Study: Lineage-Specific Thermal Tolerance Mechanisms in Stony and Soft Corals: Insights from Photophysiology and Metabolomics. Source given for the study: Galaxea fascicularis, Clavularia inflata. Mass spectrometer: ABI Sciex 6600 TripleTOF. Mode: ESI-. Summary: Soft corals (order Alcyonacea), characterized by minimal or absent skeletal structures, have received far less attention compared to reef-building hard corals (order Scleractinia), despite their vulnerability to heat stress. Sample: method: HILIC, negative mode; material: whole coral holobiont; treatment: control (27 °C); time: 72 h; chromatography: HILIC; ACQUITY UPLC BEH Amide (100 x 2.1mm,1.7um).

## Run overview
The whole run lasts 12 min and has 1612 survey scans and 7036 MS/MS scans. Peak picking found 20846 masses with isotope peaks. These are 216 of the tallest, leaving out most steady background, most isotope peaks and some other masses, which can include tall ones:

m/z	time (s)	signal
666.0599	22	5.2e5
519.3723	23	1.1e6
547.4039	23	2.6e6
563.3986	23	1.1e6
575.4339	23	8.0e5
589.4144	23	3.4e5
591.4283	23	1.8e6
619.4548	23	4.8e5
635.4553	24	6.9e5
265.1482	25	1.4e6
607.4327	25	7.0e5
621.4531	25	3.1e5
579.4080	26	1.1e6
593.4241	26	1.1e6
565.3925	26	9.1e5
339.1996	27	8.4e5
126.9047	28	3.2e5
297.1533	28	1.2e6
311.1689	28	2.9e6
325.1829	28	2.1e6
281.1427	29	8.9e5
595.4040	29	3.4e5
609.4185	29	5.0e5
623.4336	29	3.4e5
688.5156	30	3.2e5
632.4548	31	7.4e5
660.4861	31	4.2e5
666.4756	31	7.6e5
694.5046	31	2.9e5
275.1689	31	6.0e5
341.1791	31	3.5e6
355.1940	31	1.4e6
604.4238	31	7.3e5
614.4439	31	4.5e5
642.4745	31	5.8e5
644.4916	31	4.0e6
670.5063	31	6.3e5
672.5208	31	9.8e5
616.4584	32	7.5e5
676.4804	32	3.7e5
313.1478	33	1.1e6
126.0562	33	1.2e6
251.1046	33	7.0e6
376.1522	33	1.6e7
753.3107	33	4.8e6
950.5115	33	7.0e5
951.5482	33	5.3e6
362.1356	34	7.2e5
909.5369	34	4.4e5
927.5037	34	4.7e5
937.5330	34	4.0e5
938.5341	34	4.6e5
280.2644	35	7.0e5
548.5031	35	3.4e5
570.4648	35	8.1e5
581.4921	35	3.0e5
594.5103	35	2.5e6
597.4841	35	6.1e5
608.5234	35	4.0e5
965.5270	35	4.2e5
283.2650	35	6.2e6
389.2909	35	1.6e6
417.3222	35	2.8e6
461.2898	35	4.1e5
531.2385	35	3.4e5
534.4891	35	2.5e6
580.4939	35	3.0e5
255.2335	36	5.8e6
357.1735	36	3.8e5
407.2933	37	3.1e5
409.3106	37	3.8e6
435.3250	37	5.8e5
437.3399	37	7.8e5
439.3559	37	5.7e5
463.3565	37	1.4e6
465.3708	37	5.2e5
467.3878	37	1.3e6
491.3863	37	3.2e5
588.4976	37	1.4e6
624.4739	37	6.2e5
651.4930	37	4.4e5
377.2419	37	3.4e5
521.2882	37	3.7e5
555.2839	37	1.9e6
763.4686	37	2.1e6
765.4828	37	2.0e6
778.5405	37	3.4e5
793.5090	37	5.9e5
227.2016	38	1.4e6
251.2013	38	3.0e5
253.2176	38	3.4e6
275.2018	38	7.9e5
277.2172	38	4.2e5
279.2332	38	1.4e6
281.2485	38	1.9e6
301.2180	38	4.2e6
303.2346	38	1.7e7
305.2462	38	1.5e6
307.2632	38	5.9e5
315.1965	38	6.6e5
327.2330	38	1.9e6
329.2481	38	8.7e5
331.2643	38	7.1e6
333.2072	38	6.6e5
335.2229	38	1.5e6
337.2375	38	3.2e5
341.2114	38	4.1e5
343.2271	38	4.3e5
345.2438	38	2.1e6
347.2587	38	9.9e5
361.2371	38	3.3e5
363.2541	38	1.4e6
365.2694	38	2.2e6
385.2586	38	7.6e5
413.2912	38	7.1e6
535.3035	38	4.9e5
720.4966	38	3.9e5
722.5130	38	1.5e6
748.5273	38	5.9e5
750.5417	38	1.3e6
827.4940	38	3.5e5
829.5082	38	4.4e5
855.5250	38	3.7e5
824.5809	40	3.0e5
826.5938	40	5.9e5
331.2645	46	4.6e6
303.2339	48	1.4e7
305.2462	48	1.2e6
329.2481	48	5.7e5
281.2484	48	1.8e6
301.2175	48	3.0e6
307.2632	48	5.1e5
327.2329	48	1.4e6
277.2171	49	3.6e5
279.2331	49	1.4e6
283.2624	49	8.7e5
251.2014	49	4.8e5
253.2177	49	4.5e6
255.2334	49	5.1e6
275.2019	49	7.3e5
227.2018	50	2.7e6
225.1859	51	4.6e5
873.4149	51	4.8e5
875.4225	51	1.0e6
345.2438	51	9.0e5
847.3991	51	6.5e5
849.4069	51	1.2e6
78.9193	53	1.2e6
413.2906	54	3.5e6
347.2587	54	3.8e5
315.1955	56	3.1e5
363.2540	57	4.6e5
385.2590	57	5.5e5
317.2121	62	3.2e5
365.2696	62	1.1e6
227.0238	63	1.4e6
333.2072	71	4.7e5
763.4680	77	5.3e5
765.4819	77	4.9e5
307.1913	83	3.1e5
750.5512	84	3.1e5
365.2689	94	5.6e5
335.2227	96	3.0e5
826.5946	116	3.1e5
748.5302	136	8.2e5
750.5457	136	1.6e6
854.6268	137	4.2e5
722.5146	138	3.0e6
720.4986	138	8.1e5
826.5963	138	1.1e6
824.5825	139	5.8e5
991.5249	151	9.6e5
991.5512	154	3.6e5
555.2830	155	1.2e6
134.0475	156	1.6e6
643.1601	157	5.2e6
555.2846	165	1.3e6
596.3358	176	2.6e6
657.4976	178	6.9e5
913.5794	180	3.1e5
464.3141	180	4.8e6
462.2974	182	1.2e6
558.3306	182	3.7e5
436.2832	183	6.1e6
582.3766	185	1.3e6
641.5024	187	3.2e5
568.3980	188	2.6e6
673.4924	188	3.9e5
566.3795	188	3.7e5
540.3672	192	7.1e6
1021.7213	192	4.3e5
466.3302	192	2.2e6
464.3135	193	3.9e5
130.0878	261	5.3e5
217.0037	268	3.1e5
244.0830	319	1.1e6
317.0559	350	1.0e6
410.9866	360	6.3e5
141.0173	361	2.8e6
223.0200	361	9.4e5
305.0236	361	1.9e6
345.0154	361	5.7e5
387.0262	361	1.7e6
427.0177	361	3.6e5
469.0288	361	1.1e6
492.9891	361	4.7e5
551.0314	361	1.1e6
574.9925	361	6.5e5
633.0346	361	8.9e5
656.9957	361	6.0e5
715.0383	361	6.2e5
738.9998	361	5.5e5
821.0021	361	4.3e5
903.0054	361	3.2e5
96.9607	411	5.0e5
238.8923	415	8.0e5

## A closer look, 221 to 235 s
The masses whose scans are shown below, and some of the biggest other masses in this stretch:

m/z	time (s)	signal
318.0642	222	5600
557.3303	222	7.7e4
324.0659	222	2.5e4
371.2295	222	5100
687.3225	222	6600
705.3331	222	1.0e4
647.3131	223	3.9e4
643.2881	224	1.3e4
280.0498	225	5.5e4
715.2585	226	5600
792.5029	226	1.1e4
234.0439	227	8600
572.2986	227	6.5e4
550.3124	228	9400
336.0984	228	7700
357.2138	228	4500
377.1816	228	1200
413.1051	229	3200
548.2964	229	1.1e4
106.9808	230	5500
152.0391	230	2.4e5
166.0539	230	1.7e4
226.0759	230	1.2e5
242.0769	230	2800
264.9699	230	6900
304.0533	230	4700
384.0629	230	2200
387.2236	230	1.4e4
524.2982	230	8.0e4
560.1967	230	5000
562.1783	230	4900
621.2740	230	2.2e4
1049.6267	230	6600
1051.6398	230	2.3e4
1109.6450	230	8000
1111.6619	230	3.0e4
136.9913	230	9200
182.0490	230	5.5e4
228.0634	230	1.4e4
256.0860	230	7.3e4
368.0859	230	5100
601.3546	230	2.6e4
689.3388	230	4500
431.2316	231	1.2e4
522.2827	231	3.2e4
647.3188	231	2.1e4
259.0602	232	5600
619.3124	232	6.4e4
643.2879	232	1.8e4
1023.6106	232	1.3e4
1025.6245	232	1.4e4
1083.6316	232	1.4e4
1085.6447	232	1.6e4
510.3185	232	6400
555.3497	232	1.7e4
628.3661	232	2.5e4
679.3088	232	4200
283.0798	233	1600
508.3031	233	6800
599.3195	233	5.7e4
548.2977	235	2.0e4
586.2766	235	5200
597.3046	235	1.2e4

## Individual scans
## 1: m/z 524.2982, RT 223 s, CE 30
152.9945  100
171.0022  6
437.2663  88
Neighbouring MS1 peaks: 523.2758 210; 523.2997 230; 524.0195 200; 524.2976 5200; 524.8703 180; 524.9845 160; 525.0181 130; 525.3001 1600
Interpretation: Tentatively the lipid LPS 18:0 (C24H48NO9P, [M-H]-).

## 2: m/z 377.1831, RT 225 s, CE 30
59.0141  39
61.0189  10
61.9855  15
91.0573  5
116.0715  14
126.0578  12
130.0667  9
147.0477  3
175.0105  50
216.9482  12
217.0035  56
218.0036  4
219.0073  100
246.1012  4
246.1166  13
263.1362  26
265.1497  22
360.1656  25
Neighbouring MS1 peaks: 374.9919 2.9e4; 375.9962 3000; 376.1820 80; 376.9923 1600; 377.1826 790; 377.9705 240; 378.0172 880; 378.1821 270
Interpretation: Small ions: 130.0667 C9H8N-, 116.0715 C5H10NO2-, 59.0141 C2H3O2-. The spectrum may be mixed.

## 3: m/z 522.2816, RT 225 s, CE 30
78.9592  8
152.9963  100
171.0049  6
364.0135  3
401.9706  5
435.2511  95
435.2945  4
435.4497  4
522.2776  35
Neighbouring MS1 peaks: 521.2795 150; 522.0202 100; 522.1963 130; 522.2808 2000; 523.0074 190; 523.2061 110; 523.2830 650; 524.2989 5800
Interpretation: [M-H]- of LPS 18:1, C24H46NO9P.
Peak formulas, by exact mass:
- 522.2776 C24H45NO9P- precursor
- 435.2511 C21H40O7P-
- 152.9963 C3H6O5P-
- 78.9592 O3P-

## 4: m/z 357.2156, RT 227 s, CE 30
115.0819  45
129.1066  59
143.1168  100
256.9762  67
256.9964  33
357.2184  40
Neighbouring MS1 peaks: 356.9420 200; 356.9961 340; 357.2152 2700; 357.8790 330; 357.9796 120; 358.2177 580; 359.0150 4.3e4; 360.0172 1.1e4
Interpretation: Ion formula probably C16H29N4O5-. May be an in-source fragment. Some main peaks are unassigned, so the spectrum may be mixed.

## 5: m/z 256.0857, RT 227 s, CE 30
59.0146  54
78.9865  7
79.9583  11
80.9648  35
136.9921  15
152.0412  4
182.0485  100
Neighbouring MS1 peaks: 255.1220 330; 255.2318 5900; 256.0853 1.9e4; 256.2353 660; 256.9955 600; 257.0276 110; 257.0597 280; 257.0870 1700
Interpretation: Precursor ion composition C8H18NO6S-; no structure assigned.
Peak formulas, by exact mass:
- 182.0485 C5H12NO4S-
- 136.9921 C3H5O4S-
- 80.9648 HO3S-
- 78.9865 CH3O2S-
- 59.0146 C2H3O2-

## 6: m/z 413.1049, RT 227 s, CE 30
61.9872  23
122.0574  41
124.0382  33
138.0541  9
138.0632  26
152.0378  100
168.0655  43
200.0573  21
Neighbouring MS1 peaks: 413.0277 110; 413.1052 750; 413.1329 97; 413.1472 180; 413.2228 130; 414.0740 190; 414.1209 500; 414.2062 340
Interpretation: Formula candidates: C21H16F3N4S- 0.75. If C21H16F3N4S-: peaks explained: 138.0541 C5H7F3N-, 124.0382 C4H5F3N-.

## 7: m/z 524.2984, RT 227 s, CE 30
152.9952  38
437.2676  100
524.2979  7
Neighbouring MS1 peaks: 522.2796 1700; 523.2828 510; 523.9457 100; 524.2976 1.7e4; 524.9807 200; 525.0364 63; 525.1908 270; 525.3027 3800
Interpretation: Likely the lipid LPS 18:0 (C24H48NO9P, [M-H]-).
Peak formulas, by exact mass:
- 524.2979 C24H47NO9P- precursor
- 437.2676 C21H42O7P-
- 152.9952 C3H6O5P-

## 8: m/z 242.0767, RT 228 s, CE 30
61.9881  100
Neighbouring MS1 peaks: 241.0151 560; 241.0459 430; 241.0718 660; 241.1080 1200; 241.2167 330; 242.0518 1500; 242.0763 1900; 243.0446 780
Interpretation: Ion formula C9H12N3O5-; adduct and structure open. A better scan would help confirm this. The spectrum may be mixed.

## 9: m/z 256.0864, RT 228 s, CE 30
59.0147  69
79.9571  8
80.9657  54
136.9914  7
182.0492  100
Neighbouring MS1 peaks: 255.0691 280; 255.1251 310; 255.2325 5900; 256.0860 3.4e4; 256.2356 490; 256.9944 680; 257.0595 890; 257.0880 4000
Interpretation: Formula candidates: C8H18NO6S- 0.62. If right, neutral C8H19NO6S, [M-H]-. If C8H18NO6S-: fragments: 182.0492 C5H12NO4S-, 136.9914 C3H5O4S-, 80.9657 HO3S-, 59.0147 C2H3O2-.

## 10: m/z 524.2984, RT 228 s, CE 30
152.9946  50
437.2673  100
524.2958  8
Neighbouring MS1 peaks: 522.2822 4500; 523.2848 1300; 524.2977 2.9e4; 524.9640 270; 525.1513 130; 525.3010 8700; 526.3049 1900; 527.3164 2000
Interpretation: Likely the lipid LPS 18:0 (C24H48NO9P, [M-H]-).
Peak formulas, by exact mass:
- 524.2958 C24H47NO9P- precursor
- 437.2673 C21H42O7P-

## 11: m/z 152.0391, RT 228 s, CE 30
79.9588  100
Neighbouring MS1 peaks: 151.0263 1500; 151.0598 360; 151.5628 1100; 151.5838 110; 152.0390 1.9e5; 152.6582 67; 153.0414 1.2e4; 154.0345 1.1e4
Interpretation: Ion formula probably C5H4N5O-. What was isolated is the M+2 isotope of that ion.

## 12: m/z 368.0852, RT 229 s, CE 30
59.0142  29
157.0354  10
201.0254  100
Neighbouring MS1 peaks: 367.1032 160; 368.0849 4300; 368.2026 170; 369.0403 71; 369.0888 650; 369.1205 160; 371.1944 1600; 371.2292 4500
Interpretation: Small ions: 59.0142 C2H3O2-. Formula candidates: C11H19N3O9P- 0.30.

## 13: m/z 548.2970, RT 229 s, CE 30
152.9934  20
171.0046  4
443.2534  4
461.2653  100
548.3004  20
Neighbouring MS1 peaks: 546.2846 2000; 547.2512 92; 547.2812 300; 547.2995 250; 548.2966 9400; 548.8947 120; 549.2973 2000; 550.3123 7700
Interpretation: C26H47NO9P-; most likely C26H48NO9P as [M-H]-. No structure assigned.
Peak formulas, by exact mass:
- 548.3004 C26H47NO9P- precursor
- 461.2653 C23H42O7P-

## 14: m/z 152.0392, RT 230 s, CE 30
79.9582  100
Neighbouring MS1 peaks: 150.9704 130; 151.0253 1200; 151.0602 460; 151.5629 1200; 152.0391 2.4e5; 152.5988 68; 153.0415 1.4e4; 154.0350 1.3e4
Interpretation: Ion formula probably C5H4N5O-. What was isolated is the M+2 isotope of that ion.

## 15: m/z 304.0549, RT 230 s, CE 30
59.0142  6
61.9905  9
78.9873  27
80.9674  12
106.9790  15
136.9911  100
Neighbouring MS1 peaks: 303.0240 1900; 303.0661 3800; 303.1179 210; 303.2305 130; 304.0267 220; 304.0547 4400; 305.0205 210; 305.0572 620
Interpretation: Small ions: 59.0142 C2H3O2-. Formula candidates: C11H9F3N3O4- 0.14.

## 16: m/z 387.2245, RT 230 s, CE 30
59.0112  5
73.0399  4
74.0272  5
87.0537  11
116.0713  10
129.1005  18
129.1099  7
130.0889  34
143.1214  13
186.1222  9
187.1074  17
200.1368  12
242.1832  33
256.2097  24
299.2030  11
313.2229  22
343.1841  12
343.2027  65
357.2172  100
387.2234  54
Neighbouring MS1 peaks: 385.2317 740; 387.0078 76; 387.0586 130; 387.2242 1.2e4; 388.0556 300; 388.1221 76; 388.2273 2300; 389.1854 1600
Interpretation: Ion formula probably C17H31N4O6-. A better scan would help confirm this.

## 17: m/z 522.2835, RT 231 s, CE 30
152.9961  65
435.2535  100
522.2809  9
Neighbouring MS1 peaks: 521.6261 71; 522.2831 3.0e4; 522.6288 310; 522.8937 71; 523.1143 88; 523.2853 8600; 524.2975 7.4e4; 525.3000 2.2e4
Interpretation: [M-H]- of LPS 18:1, C24H46NO9P.
Peak formulas, by exact mass:
- 522.2809 C24H45NO9P- precursor
- 435.2535 C21H40O7P-
- 152.9961 C3H6O5P-

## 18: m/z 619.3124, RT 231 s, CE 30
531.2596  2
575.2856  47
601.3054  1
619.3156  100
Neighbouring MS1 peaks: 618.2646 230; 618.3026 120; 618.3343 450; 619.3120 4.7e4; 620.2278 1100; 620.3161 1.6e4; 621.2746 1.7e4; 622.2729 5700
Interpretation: No confident match or formula.

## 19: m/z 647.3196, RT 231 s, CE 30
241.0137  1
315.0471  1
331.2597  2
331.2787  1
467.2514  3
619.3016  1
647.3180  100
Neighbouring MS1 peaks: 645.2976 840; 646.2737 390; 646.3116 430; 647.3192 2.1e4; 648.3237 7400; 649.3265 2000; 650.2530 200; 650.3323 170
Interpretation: Ion formula C31H52O12P-; adduct and structure open. A better scan would help confirm this.

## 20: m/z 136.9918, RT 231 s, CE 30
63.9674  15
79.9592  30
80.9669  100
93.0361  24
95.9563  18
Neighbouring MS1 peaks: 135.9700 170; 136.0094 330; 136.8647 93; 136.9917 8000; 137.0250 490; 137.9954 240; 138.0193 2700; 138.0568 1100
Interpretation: Comes out with scan 5, whose fragments include this mass, so it may be a piece broken off in the ion source. Going by this scan only: Ion formula C3H5O4S-; adduct and structure open. A better scan would help confirm this. Some main peaks are unassigned, so the spectrum may be mixed.

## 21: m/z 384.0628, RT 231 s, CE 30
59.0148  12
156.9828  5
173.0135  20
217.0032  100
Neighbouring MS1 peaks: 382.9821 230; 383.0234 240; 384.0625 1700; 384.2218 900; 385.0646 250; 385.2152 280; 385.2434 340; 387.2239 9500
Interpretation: Formula candidates: C12H20NO9P2- 0.52. If right, neutral C12H21NO9P2, [M-H]-. If C12H20NO9P2-: fragments: 217.0032 C4H11O6P2-, 173.0135 C3H11O4P2-, 156.9828 C2H7O4P2-.

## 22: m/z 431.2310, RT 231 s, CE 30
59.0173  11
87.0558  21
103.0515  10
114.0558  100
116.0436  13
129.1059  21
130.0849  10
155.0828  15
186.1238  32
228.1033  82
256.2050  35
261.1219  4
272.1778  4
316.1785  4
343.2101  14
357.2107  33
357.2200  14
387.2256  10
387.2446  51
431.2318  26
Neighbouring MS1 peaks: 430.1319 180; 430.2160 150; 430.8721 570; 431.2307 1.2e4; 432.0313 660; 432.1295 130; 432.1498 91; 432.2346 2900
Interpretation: C22H31N4O5-; most likely C22H32N4O5 as [M-H]-. No structure assigned. A better scan would help confirm this.
Peak formulas, by exact mass:
- 431.2318 C22H31N4O5- precursor
- 357.2200 C21H29N2O3-
- 272.1778 C16H22N3O-
- 228.1033 C14H14NO2-
- 186.1238 C8H16N3O2-
- 155.0828 C7H11N2O2-
- 114.0558 C5H8NO2-
- 103.0515 C3H7N2O2-
- 87.0558 C3H7N2O-
Ranked candidates for C22H32N4O5 [M-H]-:
- CC(N)C(=O)NC(C(=O)NC(Cc1ccccc1)C(=O)N1CCCC1C(=O)O)C(C)C (in silico) (0.07)
- CC(N)C(=O)NC(Cc1ccccc1)C(=O)NC(C(=O)N1CCCC1C(=O)O)C(C)C (in silico) (0.07)
- other (0.86)

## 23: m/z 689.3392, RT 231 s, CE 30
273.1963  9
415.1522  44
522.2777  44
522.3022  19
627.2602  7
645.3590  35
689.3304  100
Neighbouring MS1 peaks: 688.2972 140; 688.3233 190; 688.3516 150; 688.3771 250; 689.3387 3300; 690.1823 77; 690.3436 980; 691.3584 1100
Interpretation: Formula candidates: C32H54N2O12P- 0.10.

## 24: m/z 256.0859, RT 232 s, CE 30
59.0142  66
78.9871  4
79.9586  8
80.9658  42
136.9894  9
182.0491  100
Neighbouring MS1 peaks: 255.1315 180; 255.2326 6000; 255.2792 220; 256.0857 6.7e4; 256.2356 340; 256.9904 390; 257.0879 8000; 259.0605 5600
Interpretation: Formula candidates: C8H18NO6S- 0.58. If right, neutral C8H19NO6S, [M-H]-. If C8H18NO6S-: peaks explained: 182.0491 C5H12NO4S-, 80.9658 HO3S-, 59.0142 C2H3O2-.

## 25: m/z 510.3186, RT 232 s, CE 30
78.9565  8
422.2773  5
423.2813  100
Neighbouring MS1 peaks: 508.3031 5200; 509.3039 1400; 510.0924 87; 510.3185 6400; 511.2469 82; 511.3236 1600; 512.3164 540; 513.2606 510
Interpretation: Ion formula C24H49NO8P-; adduct and structure open. A better scan would help confirm this.

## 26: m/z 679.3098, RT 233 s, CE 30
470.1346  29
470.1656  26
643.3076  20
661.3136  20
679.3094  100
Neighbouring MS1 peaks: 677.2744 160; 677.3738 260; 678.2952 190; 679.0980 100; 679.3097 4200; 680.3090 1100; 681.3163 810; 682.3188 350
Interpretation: Ion formula probably C31H52O14P-. Another ion of the same compound would help confirm this.

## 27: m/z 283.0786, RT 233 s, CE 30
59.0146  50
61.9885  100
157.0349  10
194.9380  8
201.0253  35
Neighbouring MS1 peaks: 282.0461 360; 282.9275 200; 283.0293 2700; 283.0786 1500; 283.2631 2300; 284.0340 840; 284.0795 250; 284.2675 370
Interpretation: Small ions: 59.0146 C2H3O2-. Formula candidates: C9H19N2O4S2- 0.12. The spectrum may be mixed.

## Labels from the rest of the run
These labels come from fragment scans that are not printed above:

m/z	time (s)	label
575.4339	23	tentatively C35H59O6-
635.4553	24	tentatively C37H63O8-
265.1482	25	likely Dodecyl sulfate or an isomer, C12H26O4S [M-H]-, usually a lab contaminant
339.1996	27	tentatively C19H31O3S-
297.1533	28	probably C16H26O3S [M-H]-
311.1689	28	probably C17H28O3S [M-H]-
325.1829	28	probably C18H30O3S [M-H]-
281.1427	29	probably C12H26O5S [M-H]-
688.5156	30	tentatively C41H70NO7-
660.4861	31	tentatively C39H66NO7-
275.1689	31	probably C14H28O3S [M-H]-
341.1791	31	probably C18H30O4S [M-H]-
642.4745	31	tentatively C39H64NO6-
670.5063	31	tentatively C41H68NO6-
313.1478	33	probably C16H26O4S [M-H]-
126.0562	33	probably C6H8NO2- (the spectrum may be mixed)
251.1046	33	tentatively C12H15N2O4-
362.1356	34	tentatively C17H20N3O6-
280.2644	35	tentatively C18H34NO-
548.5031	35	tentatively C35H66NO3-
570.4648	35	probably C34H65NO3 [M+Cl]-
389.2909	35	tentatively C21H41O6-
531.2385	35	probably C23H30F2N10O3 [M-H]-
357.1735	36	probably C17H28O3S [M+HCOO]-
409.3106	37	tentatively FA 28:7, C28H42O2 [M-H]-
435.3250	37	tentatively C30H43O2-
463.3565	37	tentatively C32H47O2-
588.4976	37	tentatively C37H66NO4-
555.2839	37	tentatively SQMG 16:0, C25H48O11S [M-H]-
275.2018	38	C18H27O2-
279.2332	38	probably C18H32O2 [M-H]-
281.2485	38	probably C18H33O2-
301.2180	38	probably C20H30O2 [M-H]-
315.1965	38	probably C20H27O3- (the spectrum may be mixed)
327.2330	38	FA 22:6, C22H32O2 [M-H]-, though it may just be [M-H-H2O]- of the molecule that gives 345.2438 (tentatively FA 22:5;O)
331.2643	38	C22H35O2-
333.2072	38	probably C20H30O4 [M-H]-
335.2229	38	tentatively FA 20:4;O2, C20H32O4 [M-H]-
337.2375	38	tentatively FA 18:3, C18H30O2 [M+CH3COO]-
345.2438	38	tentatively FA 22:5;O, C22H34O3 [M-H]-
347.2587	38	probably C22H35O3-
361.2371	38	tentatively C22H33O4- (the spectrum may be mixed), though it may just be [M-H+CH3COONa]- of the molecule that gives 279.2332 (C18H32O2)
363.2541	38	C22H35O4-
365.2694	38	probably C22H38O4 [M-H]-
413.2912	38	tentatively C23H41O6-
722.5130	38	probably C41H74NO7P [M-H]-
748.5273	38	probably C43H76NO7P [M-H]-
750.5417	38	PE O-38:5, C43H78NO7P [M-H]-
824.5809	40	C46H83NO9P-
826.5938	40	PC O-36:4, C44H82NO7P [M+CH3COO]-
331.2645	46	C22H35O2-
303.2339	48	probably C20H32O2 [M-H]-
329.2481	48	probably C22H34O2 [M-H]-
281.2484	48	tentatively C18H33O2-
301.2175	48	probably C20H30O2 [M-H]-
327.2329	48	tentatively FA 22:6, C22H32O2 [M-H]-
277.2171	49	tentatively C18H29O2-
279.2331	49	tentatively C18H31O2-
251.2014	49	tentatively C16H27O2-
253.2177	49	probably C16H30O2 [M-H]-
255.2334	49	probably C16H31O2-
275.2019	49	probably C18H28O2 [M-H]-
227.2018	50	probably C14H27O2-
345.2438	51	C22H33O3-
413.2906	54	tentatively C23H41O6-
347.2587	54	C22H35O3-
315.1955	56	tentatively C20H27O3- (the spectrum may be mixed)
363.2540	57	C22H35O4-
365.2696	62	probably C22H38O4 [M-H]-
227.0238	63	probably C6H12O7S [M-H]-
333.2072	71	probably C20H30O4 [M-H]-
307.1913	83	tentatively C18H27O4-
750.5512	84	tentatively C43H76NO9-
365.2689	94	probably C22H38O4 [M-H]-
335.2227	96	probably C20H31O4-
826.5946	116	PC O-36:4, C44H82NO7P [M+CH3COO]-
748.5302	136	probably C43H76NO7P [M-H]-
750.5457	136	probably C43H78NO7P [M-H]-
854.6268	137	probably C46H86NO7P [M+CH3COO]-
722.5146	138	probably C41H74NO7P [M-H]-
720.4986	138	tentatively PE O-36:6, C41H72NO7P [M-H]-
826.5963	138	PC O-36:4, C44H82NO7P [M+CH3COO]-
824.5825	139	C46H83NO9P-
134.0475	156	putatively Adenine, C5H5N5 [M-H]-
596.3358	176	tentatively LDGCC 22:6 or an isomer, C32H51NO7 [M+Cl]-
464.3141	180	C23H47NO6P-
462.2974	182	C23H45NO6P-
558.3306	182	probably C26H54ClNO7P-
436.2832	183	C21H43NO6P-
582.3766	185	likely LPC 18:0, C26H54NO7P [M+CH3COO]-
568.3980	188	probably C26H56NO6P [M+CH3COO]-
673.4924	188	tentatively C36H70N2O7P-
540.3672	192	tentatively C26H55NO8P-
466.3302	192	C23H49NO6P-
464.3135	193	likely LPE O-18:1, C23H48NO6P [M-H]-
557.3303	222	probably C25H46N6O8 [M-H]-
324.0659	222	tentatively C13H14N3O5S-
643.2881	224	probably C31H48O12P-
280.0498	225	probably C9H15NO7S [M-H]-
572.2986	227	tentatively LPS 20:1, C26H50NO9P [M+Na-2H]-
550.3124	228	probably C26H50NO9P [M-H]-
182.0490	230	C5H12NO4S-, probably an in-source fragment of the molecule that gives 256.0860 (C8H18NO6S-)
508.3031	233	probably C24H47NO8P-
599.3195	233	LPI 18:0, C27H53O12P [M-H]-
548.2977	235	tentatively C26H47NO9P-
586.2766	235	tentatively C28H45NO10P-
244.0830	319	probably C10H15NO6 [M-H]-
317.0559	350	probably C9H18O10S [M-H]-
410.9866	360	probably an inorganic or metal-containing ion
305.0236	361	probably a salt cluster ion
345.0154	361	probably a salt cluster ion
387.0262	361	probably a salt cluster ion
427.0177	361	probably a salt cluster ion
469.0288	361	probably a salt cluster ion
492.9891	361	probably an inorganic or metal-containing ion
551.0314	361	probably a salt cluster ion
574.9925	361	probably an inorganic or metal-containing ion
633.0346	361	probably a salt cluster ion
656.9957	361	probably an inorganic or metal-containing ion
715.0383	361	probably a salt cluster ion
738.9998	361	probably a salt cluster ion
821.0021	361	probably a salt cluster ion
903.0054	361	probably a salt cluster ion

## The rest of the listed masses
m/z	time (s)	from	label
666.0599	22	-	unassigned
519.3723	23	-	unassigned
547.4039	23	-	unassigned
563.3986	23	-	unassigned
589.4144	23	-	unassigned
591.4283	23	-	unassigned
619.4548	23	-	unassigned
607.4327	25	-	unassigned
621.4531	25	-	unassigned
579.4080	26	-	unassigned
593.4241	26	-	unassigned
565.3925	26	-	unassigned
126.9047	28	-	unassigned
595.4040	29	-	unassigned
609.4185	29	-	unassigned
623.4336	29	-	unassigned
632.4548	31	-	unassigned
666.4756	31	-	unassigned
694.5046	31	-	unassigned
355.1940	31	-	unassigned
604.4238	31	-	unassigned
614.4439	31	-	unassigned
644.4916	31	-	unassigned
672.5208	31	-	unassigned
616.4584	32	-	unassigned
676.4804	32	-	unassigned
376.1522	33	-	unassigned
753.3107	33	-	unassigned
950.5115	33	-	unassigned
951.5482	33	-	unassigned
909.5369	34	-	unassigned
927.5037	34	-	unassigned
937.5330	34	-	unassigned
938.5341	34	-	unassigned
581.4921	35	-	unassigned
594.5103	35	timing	probably [M+CH3COO]- of the molecule that gives 570.4648 (C34H65NO3)
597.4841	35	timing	probably [M+NO3]- of the molecule that gives 570.4648 (C34H65NO3)
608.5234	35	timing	probably [M+CH3COO]- of the molecule that gives 548.5031 (tentatively C35H67NO3)
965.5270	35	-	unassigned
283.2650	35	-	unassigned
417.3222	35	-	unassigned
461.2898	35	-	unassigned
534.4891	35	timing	probably [M-H]- of the molecule that gives 570.4648 (C34H65NO3)
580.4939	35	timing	probably [M+HCOO]- of the molecule that gives 570.4648 (C34H65NO3)
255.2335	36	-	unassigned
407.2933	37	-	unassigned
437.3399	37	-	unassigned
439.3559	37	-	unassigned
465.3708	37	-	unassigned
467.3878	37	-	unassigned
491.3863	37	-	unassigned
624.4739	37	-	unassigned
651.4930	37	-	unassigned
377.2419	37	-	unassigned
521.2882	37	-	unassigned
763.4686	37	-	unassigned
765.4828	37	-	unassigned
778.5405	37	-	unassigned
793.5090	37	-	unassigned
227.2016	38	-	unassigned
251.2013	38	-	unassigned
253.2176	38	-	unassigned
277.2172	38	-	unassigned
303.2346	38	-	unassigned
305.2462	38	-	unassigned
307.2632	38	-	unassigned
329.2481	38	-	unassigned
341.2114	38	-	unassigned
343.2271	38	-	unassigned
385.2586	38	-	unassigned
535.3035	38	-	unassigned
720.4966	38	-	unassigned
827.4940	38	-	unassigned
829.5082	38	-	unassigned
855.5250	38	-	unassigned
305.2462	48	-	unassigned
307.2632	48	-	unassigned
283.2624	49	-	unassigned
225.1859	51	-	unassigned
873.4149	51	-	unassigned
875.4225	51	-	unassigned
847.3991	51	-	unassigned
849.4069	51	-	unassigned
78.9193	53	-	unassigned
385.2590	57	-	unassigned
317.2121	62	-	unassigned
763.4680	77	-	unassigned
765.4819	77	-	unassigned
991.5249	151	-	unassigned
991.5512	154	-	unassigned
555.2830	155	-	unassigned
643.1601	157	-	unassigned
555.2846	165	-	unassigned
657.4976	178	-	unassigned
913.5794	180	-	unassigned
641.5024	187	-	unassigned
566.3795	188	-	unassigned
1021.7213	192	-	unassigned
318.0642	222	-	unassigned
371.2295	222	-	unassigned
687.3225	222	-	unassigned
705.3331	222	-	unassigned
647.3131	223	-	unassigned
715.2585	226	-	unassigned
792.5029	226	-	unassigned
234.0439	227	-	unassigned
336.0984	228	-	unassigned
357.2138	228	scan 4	tentatively C16H29N4O5- (the spectrum may be mixed)
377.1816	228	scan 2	unassigned
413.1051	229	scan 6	unassigned
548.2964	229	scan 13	probably C26H48NO9P [M-H]-
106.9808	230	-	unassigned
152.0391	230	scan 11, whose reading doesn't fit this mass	unassigned
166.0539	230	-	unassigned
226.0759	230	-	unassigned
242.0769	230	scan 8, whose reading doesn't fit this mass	unassigned
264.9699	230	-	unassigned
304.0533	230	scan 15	unassigned
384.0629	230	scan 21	unassigned
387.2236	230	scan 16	tentatively C17H31N4O6-
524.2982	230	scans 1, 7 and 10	likely LPS 18:0, C24H48NO9P [M-H]-
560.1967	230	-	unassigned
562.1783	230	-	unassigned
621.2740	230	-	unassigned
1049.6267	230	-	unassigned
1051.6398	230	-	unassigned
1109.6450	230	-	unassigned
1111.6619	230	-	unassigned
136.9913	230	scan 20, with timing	C3H5O4S-, probably an in-source fragment of the molecule that gives 256.0860 (C8H18NO6S-)
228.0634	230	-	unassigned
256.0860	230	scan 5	C8H18NO6S-
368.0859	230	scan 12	unassigned
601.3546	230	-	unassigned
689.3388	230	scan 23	unassigned
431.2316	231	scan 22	probably C22H32N4O5 [M-H]-
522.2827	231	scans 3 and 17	LPS 18:1, C24H46NO9P [M-H]-
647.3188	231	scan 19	probably C31H52O12P-
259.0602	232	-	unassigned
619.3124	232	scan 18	unassigned
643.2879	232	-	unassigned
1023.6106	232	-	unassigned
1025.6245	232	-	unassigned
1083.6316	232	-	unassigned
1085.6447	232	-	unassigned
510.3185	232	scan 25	probably C24H49NO8P-
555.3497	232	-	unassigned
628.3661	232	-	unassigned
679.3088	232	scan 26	tentatively C31H52O14P-
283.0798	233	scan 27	unassigned
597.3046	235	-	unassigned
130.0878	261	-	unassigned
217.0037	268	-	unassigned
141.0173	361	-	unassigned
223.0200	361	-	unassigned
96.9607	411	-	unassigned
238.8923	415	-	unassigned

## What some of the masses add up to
- At 35 s, 5 masses probably come from one molecule, C34H65NO3: 570.4648 [M+Cl]-, 534.4891 [M-H]-, 580.4939 [M+HCOO]-, 594.5103 [M+CH3COO]- and 597.4841 [M+NO3]-.
- At 35 s, 2 masses probably come from one molecule, C35H67NO3: 548.5031 [M-H]- and 608.5234 [M+CH3COO]-.